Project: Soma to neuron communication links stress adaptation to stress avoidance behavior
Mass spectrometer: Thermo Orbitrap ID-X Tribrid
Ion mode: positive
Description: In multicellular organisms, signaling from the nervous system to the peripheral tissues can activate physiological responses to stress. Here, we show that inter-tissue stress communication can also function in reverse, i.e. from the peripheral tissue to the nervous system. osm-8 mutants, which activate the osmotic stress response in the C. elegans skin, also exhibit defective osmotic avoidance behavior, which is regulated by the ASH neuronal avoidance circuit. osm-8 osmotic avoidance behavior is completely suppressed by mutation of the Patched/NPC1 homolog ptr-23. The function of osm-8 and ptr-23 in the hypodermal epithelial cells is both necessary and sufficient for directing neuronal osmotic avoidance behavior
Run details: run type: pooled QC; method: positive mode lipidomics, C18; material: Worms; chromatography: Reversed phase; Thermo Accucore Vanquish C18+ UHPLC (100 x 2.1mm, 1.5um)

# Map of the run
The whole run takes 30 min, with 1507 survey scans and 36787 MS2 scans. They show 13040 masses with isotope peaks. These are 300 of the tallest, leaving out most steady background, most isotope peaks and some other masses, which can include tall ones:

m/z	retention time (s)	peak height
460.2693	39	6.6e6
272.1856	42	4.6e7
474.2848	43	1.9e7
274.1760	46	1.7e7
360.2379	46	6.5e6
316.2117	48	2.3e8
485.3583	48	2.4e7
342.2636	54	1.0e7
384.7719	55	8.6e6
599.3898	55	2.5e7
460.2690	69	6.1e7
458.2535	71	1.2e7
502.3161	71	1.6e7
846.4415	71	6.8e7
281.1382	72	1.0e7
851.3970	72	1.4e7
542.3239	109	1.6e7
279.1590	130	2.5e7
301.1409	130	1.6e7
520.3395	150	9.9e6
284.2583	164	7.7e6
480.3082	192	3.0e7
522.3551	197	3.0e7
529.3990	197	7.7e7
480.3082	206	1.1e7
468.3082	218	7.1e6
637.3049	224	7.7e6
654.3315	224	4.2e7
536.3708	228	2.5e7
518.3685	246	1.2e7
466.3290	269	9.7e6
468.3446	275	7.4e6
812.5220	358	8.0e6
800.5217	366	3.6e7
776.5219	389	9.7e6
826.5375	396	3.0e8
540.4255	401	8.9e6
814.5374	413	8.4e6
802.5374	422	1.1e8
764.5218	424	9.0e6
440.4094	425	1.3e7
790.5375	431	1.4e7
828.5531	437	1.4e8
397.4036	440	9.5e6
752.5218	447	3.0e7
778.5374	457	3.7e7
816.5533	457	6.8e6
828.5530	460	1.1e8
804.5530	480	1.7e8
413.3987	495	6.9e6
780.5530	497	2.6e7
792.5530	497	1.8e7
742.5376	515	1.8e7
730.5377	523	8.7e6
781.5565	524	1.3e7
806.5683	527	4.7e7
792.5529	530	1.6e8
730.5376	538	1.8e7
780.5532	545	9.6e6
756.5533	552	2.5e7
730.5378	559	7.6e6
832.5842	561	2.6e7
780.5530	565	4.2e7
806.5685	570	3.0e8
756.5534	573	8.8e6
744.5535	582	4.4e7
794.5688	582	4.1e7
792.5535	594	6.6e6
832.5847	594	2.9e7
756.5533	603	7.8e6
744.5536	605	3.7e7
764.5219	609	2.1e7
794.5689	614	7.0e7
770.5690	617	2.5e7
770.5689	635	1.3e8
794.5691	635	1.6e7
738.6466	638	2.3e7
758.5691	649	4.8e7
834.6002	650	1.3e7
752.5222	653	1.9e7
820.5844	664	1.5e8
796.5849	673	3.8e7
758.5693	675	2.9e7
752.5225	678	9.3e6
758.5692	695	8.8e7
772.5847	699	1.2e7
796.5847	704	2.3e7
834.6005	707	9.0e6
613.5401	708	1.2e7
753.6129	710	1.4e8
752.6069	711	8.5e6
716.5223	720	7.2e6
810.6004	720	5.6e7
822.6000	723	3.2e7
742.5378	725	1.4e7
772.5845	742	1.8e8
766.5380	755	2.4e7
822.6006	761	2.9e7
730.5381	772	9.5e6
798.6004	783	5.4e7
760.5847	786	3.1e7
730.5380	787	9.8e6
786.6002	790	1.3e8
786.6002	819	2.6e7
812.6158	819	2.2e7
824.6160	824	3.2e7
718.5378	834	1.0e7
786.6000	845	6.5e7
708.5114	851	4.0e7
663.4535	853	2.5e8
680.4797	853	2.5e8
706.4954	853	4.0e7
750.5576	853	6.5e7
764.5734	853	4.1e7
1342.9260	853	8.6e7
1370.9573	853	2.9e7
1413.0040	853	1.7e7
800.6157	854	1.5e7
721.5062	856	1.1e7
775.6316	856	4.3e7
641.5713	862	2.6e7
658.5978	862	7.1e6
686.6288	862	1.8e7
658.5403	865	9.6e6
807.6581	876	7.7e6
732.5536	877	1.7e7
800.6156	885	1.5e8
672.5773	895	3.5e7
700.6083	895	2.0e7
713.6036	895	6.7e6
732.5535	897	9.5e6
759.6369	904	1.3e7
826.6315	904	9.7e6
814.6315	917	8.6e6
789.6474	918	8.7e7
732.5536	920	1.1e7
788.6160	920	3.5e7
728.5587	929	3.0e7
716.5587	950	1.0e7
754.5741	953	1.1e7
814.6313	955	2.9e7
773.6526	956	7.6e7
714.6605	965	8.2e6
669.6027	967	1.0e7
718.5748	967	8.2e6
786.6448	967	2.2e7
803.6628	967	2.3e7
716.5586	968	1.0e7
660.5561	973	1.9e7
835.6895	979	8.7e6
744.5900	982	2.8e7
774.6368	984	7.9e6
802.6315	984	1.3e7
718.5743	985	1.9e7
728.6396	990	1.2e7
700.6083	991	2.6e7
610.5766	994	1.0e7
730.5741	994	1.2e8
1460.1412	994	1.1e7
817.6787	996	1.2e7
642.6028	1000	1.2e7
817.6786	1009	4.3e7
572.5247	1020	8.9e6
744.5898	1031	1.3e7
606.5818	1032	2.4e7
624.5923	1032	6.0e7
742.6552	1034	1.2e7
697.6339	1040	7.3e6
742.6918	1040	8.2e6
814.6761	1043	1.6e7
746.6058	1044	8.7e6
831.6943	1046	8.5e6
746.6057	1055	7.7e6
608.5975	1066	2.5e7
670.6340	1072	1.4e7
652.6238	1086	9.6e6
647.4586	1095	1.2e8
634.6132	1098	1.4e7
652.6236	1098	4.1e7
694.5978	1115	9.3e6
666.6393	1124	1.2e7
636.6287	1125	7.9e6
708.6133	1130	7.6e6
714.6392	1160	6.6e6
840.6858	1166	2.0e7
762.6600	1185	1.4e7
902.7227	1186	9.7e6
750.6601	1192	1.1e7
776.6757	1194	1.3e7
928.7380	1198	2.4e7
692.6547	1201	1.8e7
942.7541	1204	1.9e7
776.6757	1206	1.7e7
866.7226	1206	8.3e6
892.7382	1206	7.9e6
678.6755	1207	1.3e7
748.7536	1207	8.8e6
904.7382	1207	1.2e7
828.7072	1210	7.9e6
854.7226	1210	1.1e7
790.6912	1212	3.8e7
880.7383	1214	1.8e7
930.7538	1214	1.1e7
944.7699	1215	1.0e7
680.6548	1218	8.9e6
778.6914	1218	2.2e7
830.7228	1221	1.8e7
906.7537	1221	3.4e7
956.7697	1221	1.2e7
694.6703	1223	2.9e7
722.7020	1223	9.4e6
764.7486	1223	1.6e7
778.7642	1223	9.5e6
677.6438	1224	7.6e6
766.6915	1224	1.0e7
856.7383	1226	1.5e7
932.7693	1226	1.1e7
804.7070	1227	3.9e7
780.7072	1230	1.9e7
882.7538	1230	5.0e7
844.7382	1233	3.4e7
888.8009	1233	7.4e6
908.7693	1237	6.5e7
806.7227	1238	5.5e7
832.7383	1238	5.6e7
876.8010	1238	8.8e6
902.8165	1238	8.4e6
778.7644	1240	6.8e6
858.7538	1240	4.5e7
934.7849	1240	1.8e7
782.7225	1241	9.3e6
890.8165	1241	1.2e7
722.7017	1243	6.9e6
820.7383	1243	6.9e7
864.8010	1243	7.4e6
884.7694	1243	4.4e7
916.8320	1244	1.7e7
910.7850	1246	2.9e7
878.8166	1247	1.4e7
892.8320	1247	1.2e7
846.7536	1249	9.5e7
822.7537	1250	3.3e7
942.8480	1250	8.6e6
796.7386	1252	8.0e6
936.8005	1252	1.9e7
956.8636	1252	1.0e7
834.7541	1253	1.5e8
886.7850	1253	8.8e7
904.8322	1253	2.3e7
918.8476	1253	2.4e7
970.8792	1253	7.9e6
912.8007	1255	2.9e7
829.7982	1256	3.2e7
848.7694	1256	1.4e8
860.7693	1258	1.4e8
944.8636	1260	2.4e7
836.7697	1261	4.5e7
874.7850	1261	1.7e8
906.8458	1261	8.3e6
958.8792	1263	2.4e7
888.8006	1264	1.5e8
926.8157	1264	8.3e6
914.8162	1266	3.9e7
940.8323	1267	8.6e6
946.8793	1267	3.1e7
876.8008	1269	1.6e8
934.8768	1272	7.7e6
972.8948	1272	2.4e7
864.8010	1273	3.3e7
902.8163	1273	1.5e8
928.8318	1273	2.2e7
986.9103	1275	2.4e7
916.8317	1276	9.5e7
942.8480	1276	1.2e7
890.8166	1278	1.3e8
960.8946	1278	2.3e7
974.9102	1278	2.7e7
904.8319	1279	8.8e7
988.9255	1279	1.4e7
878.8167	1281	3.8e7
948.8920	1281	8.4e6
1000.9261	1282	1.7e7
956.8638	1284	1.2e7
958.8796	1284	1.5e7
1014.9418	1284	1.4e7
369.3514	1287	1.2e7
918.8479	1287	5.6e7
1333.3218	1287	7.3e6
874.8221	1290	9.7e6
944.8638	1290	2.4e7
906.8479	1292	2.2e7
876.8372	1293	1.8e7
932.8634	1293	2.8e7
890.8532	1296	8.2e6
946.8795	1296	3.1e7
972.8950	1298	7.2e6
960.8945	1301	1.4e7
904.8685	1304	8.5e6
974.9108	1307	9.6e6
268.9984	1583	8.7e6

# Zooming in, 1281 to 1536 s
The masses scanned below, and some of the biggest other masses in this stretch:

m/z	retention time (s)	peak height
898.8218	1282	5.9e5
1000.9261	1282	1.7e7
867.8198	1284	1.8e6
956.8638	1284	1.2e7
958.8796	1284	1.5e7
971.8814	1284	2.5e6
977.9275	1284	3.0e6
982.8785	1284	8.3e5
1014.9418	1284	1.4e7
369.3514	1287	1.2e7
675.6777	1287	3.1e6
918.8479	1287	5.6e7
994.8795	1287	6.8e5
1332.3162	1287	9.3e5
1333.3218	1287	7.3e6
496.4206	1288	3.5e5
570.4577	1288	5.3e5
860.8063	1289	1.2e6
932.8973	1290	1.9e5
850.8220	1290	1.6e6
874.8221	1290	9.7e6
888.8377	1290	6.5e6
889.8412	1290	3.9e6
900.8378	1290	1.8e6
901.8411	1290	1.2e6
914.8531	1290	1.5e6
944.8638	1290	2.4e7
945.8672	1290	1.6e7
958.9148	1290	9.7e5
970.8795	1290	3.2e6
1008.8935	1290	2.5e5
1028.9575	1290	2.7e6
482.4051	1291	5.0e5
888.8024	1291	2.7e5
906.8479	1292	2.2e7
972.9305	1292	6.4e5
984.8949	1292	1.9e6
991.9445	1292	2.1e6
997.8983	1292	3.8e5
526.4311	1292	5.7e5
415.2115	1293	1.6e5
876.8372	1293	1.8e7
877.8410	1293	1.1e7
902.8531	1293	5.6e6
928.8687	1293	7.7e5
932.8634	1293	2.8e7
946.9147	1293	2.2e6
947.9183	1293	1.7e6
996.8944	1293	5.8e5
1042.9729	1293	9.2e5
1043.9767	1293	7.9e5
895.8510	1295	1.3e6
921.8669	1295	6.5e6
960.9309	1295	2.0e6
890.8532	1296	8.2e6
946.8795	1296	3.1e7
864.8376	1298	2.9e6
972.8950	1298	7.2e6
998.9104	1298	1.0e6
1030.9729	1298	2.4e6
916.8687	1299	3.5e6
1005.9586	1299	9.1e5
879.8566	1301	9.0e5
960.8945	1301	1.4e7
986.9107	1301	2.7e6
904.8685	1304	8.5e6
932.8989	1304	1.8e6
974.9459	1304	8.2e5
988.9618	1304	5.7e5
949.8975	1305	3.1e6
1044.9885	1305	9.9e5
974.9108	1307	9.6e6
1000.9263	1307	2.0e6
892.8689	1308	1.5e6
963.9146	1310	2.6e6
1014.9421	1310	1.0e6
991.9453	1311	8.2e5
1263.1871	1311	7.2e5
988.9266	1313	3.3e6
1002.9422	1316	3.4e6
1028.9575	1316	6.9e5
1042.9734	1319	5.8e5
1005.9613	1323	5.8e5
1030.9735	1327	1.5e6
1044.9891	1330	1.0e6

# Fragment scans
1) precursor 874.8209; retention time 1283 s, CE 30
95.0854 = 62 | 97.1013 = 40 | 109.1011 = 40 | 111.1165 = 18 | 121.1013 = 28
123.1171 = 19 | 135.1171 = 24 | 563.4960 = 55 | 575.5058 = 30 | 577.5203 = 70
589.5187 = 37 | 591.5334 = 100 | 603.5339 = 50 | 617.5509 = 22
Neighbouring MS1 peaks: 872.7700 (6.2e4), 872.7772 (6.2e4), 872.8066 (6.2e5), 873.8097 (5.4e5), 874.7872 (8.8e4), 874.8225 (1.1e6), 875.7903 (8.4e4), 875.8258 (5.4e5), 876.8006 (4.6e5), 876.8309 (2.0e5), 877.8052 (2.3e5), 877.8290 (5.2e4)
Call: Ion C56H108NO5+, likely [M+NH4]+ of C56H104O5; structure open.
Assigned peaks:
m/z 95.0854 C7H11+
m/z 97.1013 C7H13+
m/z 109.1011 C8H13+
m/z 111.1165 C8H15+
m/z 121.1013 C9H13+
m/z 123.1171 C9H15+
m/z 135.1171 C10H15+
m/z 589.5187 C38H69O4+
m/z 591.5334 C38H71O4+
m/z 603.5339 C39H71O4+
m/z 617.5509 C40H73O4+

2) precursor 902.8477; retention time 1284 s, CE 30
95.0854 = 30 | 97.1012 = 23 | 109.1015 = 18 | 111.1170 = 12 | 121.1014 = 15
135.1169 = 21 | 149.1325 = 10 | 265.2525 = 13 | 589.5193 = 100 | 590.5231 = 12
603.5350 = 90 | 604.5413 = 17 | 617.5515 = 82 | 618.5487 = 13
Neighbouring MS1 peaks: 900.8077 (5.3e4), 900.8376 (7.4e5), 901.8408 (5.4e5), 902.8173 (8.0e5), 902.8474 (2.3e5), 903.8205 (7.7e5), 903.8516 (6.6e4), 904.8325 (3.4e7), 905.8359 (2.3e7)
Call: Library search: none. Formula: undetermined. By mass alone: 149.1325 C11H17+, 135.1169 C10H15+, 111.1170 C8H15+, 97.1012 C7H13+, 95.0854 C7H11+. The spectrum may be mixed.

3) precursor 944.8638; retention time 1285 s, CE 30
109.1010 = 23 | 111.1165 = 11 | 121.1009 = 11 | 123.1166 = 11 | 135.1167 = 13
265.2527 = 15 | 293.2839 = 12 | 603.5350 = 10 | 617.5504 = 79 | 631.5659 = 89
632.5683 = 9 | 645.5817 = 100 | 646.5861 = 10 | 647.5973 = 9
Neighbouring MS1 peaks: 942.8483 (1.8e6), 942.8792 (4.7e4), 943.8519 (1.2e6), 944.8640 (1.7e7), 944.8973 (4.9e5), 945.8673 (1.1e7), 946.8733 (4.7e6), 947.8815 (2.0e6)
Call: Lipid: TG 57:3 (C60H110O6, [M+NH4]+).
Assigned peaks:
m/z 109.1010 C8H13+
m/z 111.1165 C8H15+
m/z 121.1009 C9H13+
m/z 123.1166 C9H15+
m/z 135.1167 C10H15+
m/z 265.2527 C18H33O+
m/z 293.2839 C20H37O+
m/z 603.5350 C39H71O4+
m/z 617.5504 C40H73O4+
m/z 631.5659 C41H75O4+
m/z 645.5817 C42H77O4+
m/z 647.5973 C42H79O4+

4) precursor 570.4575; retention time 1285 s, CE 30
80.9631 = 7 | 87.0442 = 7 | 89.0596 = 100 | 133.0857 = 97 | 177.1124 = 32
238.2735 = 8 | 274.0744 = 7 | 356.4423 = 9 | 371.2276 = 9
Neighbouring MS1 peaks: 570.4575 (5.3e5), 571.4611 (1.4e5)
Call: Ion C29H64NO9+, likely [M+NH4]+ of C29H60O9; structure open.
Ranked candidates for C29H60O9 [M+NH4]+:
CCCCCCCCCCCC(C)OCCOCCOCCOCCOCCOCCOCCOCCO (0.26)
CCCCCCCCCCCCCOCCOCCOCCOCCOCCOCCOCCOCCO (0.14)
CCCCCCCCCCC(CC)OCCOCCOCCOCCOCCOCCOCCOCCO (in silico) (0.04)
CCCCCCC(CCCCCC)OCCOCCOCCOCCOCCOCCOCCOCCO (in silico) (0.03)
not listed (0.53)
Assigned peaks:
m/z 87.0442 C4H7O2+
m/z 89.0596 C4H9O2+
m/z 133.0857 C6H13O3+
m/z 177.1124 C8H17O4+
m/z 371.2276 C16H35O9+

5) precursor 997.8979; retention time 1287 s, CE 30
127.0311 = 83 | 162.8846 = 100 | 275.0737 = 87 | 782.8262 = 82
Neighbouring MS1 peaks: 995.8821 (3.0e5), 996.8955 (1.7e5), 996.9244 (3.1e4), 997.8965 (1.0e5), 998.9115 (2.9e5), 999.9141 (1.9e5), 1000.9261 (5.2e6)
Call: Tentative composition C64H118NO6+. What was isolated is the M+1 isotope of that ion.

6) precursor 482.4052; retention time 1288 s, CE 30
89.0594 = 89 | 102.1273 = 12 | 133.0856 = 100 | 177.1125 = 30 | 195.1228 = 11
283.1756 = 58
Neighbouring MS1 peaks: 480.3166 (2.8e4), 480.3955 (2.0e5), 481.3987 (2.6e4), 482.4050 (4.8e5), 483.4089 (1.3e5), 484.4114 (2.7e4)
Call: Ion C25H56NO7+, likely [M+NH4]+ of C25H52O7; structure open.
Ranked candidates for C25H52O7 [M+NH4]+:
CCCCCCCCCCCCCOCCOCCOCCOCCOCCOCCO (0.28)
CCCCCCCCCCCC(C)OCCOCCOCCOCCOCCOCCO (in silico) (0.06)
not listed (0.66)
Assigned peaks:
m/z 195.1228 C8H19O5+

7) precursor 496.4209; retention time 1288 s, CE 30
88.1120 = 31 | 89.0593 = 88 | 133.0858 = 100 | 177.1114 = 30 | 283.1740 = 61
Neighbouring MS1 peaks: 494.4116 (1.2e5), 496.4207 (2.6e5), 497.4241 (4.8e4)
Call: Ion formula C26H58NO7+; adduct and structure open.
Assigned peaks:
m/z 283.1740 C12H27O7+

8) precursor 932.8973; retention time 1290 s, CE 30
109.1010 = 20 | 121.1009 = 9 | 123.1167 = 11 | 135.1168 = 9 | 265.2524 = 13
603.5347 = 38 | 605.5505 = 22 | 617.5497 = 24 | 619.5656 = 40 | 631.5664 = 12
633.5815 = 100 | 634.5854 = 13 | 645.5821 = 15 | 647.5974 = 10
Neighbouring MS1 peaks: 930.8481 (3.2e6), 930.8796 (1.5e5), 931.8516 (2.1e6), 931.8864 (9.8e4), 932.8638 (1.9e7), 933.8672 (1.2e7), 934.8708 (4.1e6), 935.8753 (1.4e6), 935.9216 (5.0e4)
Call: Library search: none. Formula: undetermined. By mass alone: 135.1168 C10H15+, 123.1167 C9H15+, 121.1009 C9H13+, 109.1010 C8H13+. The spectrum may be mixed.

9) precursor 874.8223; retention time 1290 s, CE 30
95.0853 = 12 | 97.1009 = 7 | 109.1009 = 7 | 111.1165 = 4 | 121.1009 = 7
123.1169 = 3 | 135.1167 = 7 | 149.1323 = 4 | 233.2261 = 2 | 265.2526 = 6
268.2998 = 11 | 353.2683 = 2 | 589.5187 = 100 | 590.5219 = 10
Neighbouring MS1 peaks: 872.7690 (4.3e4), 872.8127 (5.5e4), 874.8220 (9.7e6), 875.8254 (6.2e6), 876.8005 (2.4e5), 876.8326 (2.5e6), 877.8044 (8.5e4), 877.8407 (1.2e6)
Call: Tentative composition C56H108NO5+.
Assigned peaks:
m/z 95.0853 C7H11+
m/z 97.1009 C7H13+
m/z 109.1009 C8H13+
m/z 121.1009 C9H13+
m/z 135.1167 C10H15+
m/z 265.2526 C18H33O+
m/z 268.2998 C18H38N+
m/z 589.5187 C38H69O4+

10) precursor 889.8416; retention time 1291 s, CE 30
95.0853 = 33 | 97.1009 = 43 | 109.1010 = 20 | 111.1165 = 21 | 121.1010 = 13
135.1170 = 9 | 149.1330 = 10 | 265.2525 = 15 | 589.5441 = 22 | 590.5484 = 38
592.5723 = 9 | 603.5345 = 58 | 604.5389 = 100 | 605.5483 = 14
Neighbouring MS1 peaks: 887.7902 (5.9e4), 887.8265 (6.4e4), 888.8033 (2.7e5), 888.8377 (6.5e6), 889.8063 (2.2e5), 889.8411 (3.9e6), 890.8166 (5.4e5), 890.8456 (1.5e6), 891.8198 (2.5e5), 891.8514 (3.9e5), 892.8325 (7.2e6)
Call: Ion formula C57H110NO5+; adduct and structure open. Likely class: Glycerolipids. What was isolated is the M+1 isotope of that ion.

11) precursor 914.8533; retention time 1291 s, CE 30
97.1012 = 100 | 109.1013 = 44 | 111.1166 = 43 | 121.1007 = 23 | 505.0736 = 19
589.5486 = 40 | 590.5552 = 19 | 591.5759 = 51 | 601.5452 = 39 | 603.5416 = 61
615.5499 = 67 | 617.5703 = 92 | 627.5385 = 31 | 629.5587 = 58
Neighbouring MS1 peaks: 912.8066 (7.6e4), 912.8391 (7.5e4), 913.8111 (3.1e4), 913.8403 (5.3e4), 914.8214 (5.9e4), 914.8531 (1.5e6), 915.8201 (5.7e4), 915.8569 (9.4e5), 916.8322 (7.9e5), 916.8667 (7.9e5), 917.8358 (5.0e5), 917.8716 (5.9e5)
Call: Tentative composition C59H112NO5+. This scan alone may not settle the call.

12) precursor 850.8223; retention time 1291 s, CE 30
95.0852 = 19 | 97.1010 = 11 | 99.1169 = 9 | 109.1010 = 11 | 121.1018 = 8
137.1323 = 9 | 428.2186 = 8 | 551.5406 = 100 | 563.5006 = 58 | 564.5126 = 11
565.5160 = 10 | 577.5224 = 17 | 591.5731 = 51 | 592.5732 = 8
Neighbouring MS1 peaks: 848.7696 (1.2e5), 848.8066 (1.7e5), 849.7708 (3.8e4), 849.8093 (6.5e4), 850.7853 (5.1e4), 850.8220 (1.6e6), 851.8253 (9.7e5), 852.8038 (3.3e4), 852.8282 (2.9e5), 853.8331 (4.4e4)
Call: Ion formula C54H108NO5+; adduct and structure open.

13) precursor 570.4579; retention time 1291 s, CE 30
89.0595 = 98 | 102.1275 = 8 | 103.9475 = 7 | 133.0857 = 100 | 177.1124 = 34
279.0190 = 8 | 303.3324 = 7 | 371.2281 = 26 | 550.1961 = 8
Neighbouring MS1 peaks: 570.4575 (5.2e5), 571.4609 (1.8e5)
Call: Ion C29H64NO9+, likely [M+NH4]+ of C29H60O9; structure open.
Ranked candidates for C29H60O9 [M+NH4]+:
CCCCCCCCCCCC(C)OCCOCCOCCOCCOCCOCCOCCOCCO (0.26)
CCCCCCCCCCCCCOCCOCCOCCOCCOCCOCCOCCOCCO (0.14)
CCCCCCCCCCC(CC)OCCOCCOCCOCCOCCOCCOCCOCCO (in silico) (0.04)
CCCCCCC(CCCCCC)OCCOCCOCCOCCOCCOCCOCCOCCO (in silico) (0.03)
not listed (0.53)
Assigned peaks:
m/z 89.0595 C4H9O2+
m/z 133.0857 C6H13O3+
m/z 177.1124 C8H17O4+

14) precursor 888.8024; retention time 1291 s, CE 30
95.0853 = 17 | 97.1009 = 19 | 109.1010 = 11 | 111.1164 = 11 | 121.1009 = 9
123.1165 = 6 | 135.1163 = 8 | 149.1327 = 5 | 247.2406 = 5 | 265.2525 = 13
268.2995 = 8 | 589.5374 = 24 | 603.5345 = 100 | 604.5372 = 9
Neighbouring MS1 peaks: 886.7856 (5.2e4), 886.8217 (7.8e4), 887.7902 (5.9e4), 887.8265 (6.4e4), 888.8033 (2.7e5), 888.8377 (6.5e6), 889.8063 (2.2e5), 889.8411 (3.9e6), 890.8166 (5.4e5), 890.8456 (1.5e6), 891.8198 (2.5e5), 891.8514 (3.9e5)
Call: Ion C56H106NO6+, likely [M+NH4]+ of C56H102O6; structure open.
Assigned peaks:
m/z 95.0853 C7H11+
m/z 97.1009 C7H13+
m/z 109.1010 C8H13+
m/z 111.1164 C8H15+
m/z 121.1009 C9H13+
m/z 123.1165 C9H15+
m/z 135.1163 C10H15+
m/z 149.1327 C11H17+
m/z 247.2406 C18H31+
m/z 265.2525 C18H33O+
m/z 268.2995 C18H38N+
m/z 589.5374 C35H73O6+
m/z 603.5345 C39H71O4+

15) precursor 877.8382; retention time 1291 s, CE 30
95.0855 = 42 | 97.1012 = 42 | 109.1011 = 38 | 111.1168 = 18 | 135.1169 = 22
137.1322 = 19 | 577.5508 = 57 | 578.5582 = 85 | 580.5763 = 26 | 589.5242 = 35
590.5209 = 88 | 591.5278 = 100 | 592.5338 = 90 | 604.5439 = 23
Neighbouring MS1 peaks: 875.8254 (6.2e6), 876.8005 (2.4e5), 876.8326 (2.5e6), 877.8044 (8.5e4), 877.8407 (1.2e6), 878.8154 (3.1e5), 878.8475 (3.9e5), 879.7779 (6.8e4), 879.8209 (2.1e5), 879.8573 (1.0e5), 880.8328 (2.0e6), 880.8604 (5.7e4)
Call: Tentative composition C56H110NO5+. What was isolated is the M+1 isotope of that ion.

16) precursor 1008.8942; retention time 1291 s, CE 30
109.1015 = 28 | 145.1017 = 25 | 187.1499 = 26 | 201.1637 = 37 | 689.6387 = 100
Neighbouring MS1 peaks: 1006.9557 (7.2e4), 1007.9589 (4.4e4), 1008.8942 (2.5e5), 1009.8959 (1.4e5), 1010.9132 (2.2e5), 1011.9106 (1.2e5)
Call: Tentative composition C65H118NO6+.

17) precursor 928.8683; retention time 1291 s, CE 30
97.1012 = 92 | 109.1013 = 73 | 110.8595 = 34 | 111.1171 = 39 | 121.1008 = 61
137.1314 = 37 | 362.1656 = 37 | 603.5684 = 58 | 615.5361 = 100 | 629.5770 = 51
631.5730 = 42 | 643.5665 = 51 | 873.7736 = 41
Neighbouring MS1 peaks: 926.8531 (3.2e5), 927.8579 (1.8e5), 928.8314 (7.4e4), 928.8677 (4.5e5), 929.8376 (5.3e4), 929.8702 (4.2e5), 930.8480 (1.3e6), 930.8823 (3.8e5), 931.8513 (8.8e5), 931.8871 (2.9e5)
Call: Tentative composition C60H114NO5+.
Assigned peaks:
m/z 97.1012 C7H13+
m/z 109.1013 C8H13+
m/z 111.1171 C8H15+
m/z 121.1008 C9H13+
m/z 137.1314 C10H17+
m/z 603.5684 C40H75O3+
m/z 643.5665 C42H75O4+

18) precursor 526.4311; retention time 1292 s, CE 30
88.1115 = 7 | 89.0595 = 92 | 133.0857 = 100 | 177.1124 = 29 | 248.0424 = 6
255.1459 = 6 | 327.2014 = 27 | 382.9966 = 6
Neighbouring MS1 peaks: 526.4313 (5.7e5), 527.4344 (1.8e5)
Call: Ion C27H60NO8+, likely [M+NH4]+ of C27H56O8; structure open.
Ranked candidates for C27H56O8 [M+NH4]+:
CCCCCCCCCCCCCOCCOCCOCCOCCOCCOCCOCCO (0.19)
CCCCCCCCCCCC(C)OCCOCCOCCOCCOCCOCCOCCO (in silico) (0.10)
not listed (0.71)
Assigned peaks:
m/z 327.2014 C14H31O8+

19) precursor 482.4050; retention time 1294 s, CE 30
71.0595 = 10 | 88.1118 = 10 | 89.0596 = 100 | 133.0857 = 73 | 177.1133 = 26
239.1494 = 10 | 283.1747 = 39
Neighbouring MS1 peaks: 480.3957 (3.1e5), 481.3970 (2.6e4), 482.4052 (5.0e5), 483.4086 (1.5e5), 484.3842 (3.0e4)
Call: Ion C25H56NO7+, likely [M+NH4]+ of C25H52O7; structure open.
Ranked candidates for C25H52O7 [M+NH4]+:
CCCCCCCCCCCCCOCCOCCOCCOCCOCCOCCO (0.28)
CCCCCCCCCCCC(C)OCCOCCOCCOCCOCCOCCO (in silico) (0.06)
not listed (0.66)
Assigned peaks:
m/z 239.1494 C10H23O6+
m/z 283.1747 C12H27O7+

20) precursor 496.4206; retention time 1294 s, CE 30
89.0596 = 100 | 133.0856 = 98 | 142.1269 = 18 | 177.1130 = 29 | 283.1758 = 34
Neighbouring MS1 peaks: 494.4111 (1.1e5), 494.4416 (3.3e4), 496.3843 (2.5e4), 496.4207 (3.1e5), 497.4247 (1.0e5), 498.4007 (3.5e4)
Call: Ion C26H58NO7+, likely [M+NH4]+ of C26H54O7; structure open. Likely class: Organooxygen compounds.

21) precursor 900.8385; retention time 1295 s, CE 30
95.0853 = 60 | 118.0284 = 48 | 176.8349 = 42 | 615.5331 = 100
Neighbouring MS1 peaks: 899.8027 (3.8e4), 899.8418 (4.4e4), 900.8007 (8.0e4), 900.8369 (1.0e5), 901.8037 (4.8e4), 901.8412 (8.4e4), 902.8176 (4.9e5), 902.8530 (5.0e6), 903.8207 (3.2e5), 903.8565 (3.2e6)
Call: Tentative composition C58H110NO5+. This scan alone may not settle the call.
Assigned peaks:
m/z 95.0853 C7H11+
m/z 615.5331 C40H71O4+

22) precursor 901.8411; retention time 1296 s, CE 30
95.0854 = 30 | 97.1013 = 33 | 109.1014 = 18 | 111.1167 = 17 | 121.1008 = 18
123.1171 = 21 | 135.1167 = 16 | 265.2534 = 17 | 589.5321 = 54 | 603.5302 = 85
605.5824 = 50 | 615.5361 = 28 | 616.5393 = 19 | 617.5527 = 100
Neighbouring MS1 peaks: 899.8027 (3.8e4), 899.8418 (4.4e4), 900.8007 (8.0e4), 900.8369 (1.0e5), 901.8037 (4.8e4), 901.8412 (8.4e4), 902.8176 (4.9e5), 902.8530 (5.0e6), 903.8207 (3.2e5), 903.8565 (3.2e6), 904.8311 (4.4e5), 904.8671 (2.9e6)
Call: Tentative composition C58H110NO5+. What was isolated is the M+1 isotope of that ion.

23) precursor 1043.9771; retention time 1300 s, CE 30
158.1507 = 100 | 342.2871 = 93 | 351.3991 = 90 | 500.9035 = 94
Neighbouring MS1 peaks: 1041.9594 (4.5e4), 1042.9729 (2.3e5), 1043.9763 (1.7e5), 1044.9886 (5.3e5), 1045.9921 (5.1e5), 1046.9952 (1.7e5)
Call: Tentative composition C67H128NO6+. What was isolated is the M+1 isotope of that ion.

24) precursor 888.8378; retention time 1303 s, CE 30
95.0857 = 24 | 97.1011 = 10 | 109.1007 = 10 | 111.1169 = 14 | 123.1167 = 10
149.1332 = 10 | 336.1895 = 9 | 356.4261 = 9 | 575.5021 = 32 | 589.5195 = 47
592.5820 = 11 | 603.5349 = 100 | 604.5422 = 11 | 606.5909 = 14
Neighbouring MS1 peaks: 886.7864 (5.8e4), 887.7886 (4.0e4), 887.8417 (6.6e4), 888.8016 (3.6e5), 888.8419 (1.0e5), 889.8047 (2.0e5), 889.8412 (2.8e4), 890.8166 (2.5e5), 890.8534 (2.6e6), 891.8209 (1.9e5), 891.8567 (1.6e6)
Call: Tentative composition C57H110NO5+. The spectrum may be mixed.
Assigned peaks:
m/z 95.0857 C7H11+
m/z 97.1011 C7H13+
m/z 109.1007 C8H13+
m/z 111.1169 C8H15+
m/z 123.1167 C9H15+
m/z 149.1332 C11H17+
m/z 575.5021 C37H67O4+
m/z 589.5195 C38H69O4+
m/z 603.5349 C39H71O4+
m/z 604.5422 C39H72O4+•

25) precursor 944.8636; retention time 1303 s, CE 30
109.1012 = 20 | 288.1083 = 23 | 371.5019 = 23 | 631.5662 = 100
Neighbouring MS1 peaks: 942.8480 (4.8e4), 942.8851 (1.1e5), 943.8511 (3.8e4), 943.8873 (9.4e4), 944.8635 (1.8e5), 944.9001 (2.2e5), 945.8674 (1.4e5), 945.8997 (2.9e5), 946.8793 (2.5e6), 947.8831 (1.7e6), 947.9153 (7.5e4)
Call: Ion C60H114NO6+, likely [M+NH4]+ of C60H110O6; structure open. The spectrum may be mixed.
Assigned peaks:
m/z 109.1012 C8H13+
m/z 631.5662 C41H75O4+

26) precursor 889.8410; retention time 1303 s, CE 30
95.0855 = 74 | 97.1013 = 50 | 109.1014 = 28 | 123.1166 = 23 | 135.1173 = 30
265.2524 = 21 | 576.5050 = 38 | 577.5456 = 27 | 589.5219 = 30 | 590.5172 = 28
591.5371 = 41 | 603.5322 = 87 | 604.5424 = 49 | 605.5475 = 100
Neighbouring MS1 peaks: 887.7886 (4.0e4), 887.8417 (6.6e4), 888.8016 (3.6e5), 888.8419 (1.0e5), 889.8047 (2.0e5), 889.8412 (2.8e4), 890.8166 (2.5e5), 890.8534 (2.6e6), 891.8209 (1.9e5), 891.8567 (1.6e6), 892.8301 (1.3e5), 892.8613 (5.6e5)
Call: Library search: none. Formula: undetermined. By mass alone: 123.1166 C9H15+, 109.1014 C8H13+, 97.1013 C7H13+, 95.0855 C7H11+. The spectrum may be mixed.

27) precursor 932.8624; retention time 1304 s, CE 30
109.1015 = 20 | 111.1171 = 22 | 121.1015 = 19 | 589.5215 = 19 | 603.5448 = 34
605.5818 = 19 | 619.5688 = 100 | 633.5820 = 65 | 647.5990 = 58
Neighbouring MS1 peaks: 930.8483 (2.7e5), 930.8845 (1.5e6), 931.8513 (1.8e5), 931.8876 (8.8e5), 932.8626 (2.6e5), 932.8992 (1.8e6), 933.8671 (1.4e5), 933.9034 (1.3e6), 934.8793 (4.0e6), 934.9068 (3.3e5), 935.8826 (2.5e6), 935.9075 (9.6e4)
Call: Ion formula C59H114NO6+; adduct and structure open. The spectrum may be mixed.

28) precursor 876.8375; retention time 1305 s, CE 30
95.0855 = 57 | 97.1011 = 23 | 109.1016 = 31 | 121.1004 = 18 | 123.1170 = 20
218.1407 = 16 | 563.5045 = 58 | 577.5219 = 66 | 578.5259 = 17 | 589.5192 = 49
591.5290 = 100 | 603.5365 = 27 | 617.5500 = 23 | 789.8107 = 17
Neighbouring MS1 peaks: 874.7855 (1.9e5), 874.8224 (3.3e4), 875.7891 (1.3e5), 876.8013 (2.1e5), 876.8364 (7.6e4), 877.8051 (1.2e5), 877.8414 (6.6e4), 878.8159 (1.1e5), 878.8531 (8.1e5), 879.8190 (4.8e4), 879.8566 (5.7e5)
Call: Ion formula C56H110NO5+; adduct and structure open. The spectrum may be mixed.

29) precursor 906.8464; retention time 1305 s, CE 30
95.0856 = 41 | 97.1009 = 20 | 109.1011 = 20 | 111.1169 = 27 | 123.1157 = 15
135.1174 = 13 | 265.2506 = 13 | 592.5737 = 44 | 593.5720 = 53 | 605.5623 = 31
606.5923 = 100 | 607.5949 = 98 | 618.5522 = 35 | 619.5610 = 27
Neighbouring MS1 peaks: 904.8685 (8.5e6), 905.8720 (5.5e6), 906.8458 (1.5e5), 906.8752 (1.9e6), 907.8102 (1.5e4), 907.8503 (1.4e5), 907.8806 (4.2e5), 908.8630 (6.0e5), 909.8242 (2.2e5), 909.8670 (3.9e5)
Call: Ion formula C57H112NO6+; adduct and structure open. This scan alone may not settle the call. The spectrum may be mixed.
Assigned peaks:
m/z 95.0856 C7H11+
m/z 97.1009 C7H13+
m/z 109.1011 C8H13+
m/z 111.1169 C8H15+
m/z 123.1157 C9H15+
m/z 135.1174 C10H15+

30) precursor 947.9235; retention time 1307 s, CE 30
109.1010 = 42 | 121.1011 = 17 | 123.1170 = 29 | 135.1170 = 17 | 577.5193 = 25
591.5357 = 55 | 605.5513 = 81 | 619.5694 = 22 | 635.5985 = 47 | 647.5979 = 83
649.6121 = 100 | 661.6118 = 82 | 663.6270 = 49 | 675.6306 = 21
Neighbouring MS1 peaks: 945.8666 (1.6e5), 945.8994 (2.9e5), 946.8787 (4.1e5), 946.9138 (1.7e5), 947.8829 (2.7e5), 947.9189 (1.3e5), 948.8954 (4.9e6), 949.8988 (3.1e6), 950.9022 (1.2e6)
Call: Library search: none. Formula: undetermined. By mass alone: 135.1170 C10H15+, 123.1170 C9H15+, 121.1011 C9H13+, 109.1010 C8H13+. The spectrum may be mixed.

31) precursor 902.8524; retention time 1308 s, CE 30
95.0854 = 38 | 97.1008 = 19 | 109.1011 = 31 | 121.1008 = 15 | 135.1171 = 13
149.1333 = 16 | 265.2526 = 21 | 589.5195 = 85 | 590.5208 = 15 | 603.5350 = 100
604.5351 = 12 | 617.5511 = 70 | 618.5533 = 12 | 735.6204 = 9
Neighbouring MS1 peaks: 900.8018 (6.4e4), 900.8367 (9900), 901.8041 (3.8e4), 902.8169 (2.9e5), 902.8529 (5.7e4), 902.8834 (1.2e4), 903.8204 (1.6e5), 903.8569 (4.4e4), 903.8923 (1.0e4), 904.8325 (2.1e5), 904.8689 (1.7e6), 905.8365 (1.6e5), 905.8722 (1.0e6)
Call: Tentative composition C58H112NO5+. The spectrum may be mixed.
Assigned peaks:
m/z 95.0854 C7H11+
m/z 97.1008 C7H13+
m/z 109.1011 C8H13+
m/z 121.1008 C9H13+
m/z 135.1171 C10H15+
m/z 265.2526 C18H33O+
m/z 589.5195 C38H69O4+
m/z 603.5350 C39H71O4+

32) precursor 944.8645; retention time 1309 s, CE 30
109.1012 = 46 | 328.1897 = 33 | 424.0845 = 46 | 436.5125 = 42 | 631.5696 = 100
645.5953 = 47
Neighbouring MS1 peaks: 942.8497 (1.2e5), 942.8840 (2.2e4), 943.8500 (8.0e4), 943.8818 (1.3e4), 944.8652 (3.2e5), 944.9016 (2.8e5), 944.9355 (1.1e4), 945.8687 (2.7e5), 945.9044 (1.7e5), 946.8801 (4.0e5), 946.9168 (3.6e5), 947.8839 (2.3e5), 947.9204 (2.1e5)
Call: Tentative composition C60H114NO6+.

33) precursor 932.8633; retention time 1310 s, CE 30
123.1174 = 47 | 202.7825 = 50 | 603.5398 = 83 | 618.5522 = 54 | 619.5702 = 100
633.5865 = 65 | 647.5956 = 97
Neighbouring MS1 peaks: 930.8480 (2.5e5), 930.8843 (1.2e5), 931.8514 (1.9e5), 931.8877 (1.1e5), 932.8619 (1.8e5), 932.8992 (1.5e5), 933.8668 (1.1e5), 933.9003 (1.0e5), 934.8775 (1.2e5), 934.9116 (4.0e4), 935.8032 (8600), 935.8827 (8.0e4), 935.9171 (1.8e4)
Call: Ion formula C59H114NO6+; adduct and structure open. This scan alone may not settle the call.

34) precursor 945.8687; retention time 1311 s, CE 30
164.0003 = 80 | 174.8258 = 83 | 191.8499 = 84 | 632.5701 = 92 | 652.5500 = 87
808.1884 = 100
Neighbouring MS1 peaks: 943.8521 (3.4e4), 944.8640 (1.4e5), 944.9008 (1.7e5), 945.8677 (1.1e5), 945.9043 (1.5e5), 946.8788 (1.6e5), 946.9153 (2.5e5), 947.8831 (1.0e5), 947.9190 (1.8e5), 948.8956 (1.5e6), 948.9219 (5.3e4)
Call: Tentative composition C60H114NO6+. What was isolated is the M+1 isotope of that ion. The spectrum may be mixed.

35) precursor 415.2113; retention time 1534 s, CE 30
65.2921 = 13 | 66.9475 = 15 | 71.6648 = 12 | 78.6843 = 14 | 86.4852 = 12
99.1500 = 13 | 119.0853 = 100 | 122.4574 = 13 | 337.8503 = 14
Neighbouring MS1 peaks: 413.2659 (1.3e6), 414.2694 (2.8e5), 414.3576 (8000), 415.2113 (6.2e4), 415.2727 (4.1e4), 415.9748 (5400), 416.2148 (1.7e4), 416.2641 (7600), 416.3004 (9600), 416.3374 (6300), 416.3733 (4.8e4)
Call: Ion formula C24H31O6+; adduct and structure open. Some main peaks are unassigned, so the spectrum may be mixed.

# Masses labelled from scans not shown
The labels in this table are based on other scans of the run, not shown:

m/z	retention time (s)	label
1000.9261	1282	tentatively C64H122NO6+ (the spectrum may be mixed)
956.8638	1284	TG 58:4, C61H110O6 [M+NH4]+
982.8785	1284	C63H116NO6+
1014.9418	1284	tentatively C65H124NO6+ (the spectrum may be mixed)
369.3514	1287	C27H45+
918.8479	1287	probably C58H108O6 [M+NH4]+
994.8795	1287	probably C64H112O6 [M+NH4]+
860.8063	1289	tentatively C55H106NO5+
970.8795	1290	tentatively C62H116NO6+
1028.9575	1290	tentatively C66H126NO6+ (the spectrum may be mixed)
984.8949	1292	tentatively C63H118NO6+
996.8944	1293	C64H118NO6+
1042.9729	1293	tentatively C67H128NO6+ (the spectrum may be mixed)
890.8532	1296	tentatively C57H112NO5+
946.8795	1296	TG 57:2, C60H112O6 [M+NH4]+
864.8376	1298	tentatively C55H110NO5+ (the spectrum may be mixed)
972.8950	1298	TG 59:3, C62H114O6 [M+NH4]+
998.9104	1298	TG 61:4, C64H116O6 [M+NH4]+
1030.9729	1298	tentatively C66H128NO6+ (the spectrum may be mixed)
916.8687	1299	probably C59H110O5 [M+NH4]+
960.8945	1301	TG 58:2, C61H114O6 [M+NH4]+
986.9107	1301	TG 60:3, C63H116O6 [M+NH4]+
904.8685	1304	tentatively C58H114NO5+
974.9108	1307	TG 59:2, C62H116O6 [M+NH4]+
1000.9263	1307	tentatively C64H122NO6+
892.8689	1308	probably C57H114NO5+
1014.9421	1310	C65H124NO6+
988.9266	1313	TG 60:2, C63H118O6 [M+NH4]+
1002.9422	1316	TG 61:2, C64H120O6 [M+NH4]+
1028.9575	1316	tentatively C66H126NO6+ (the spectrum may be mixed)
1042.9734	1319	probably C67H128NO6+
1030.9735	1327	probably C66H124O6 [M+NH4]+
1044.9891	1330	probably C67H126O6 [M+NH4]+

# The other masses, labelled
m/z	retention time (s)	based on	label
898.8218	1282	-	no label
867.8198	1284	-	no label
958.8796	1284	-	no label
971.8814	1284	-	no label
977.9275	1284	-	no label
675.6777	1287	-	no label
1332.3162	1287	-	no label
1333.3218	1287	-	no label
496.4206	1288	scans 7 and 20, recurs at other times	probably C26H54O7 [M+NH4]+ (perhaps background, or a peak's tail)
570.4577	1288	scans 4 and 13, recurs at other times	probably C29H60O9 [M+NH4]+ (perhaps background, or a peak's tail)
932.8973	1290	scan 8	no label
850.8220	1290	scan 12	probably C54H108NO5+
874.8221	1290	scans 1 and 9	probably C56H104O5 [M+NH4]+
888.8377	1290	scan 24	tentatively C57H110NO5+ (the spectrum may be mixed)
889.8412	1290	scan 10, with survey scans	probably an isotope peak of 888.8377
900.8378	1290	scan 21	tentatively C58H110NO5+
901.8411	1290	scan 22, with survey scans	probably an isotope peak of 900.8378
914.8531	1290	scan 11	tentatively C59H112NO5+
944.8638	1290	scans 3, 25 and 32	TG 57:3, C60H110O6 [M+NH4]+
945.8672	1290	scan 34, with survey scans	probably an isotope peak of 944.8638
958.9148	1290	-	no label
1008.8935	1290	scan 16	tentatively C65H118NO6+
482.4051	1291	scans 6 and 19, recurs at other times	probably C25H52O7 [M+NH4]+ (perhaps background, or a peak's tail)
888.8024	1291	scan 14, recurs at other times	probably C56H102O6 [M+NH4]+ (perhaps background, or a peak's tail)
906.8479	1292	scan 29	probably C57H112NO6+ (the spectrum may be mixed)
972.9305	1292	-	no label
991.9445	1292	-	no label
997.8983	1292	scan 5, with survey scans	probably an isotope peak of 996.8944
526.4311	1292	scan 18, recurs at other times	probably C27H56O8 [M+NH4]+ (perhaps background, or a peak's tail)
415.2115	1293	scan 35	probably C24H31O6+ (the spectrum may be mixed)
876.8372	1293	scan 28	probably C56H110NO5+ (the spectrum may be mixed)
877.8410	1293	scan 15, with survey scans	probably an isotope peak of 876.8372
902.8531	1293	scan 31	tentatively C58H112NO5+ (the spectrum may be mixed)
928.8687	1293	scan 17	tentatively C60H114NO5+
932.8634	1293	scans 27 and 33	probably C59H114NO6+ (the spectrum may be mixed)
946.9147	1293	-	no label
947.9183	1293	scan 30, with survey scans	probably an isotope peak of 946.9147
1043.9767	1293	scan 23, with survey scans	probably an isotope peak of 1042.9729
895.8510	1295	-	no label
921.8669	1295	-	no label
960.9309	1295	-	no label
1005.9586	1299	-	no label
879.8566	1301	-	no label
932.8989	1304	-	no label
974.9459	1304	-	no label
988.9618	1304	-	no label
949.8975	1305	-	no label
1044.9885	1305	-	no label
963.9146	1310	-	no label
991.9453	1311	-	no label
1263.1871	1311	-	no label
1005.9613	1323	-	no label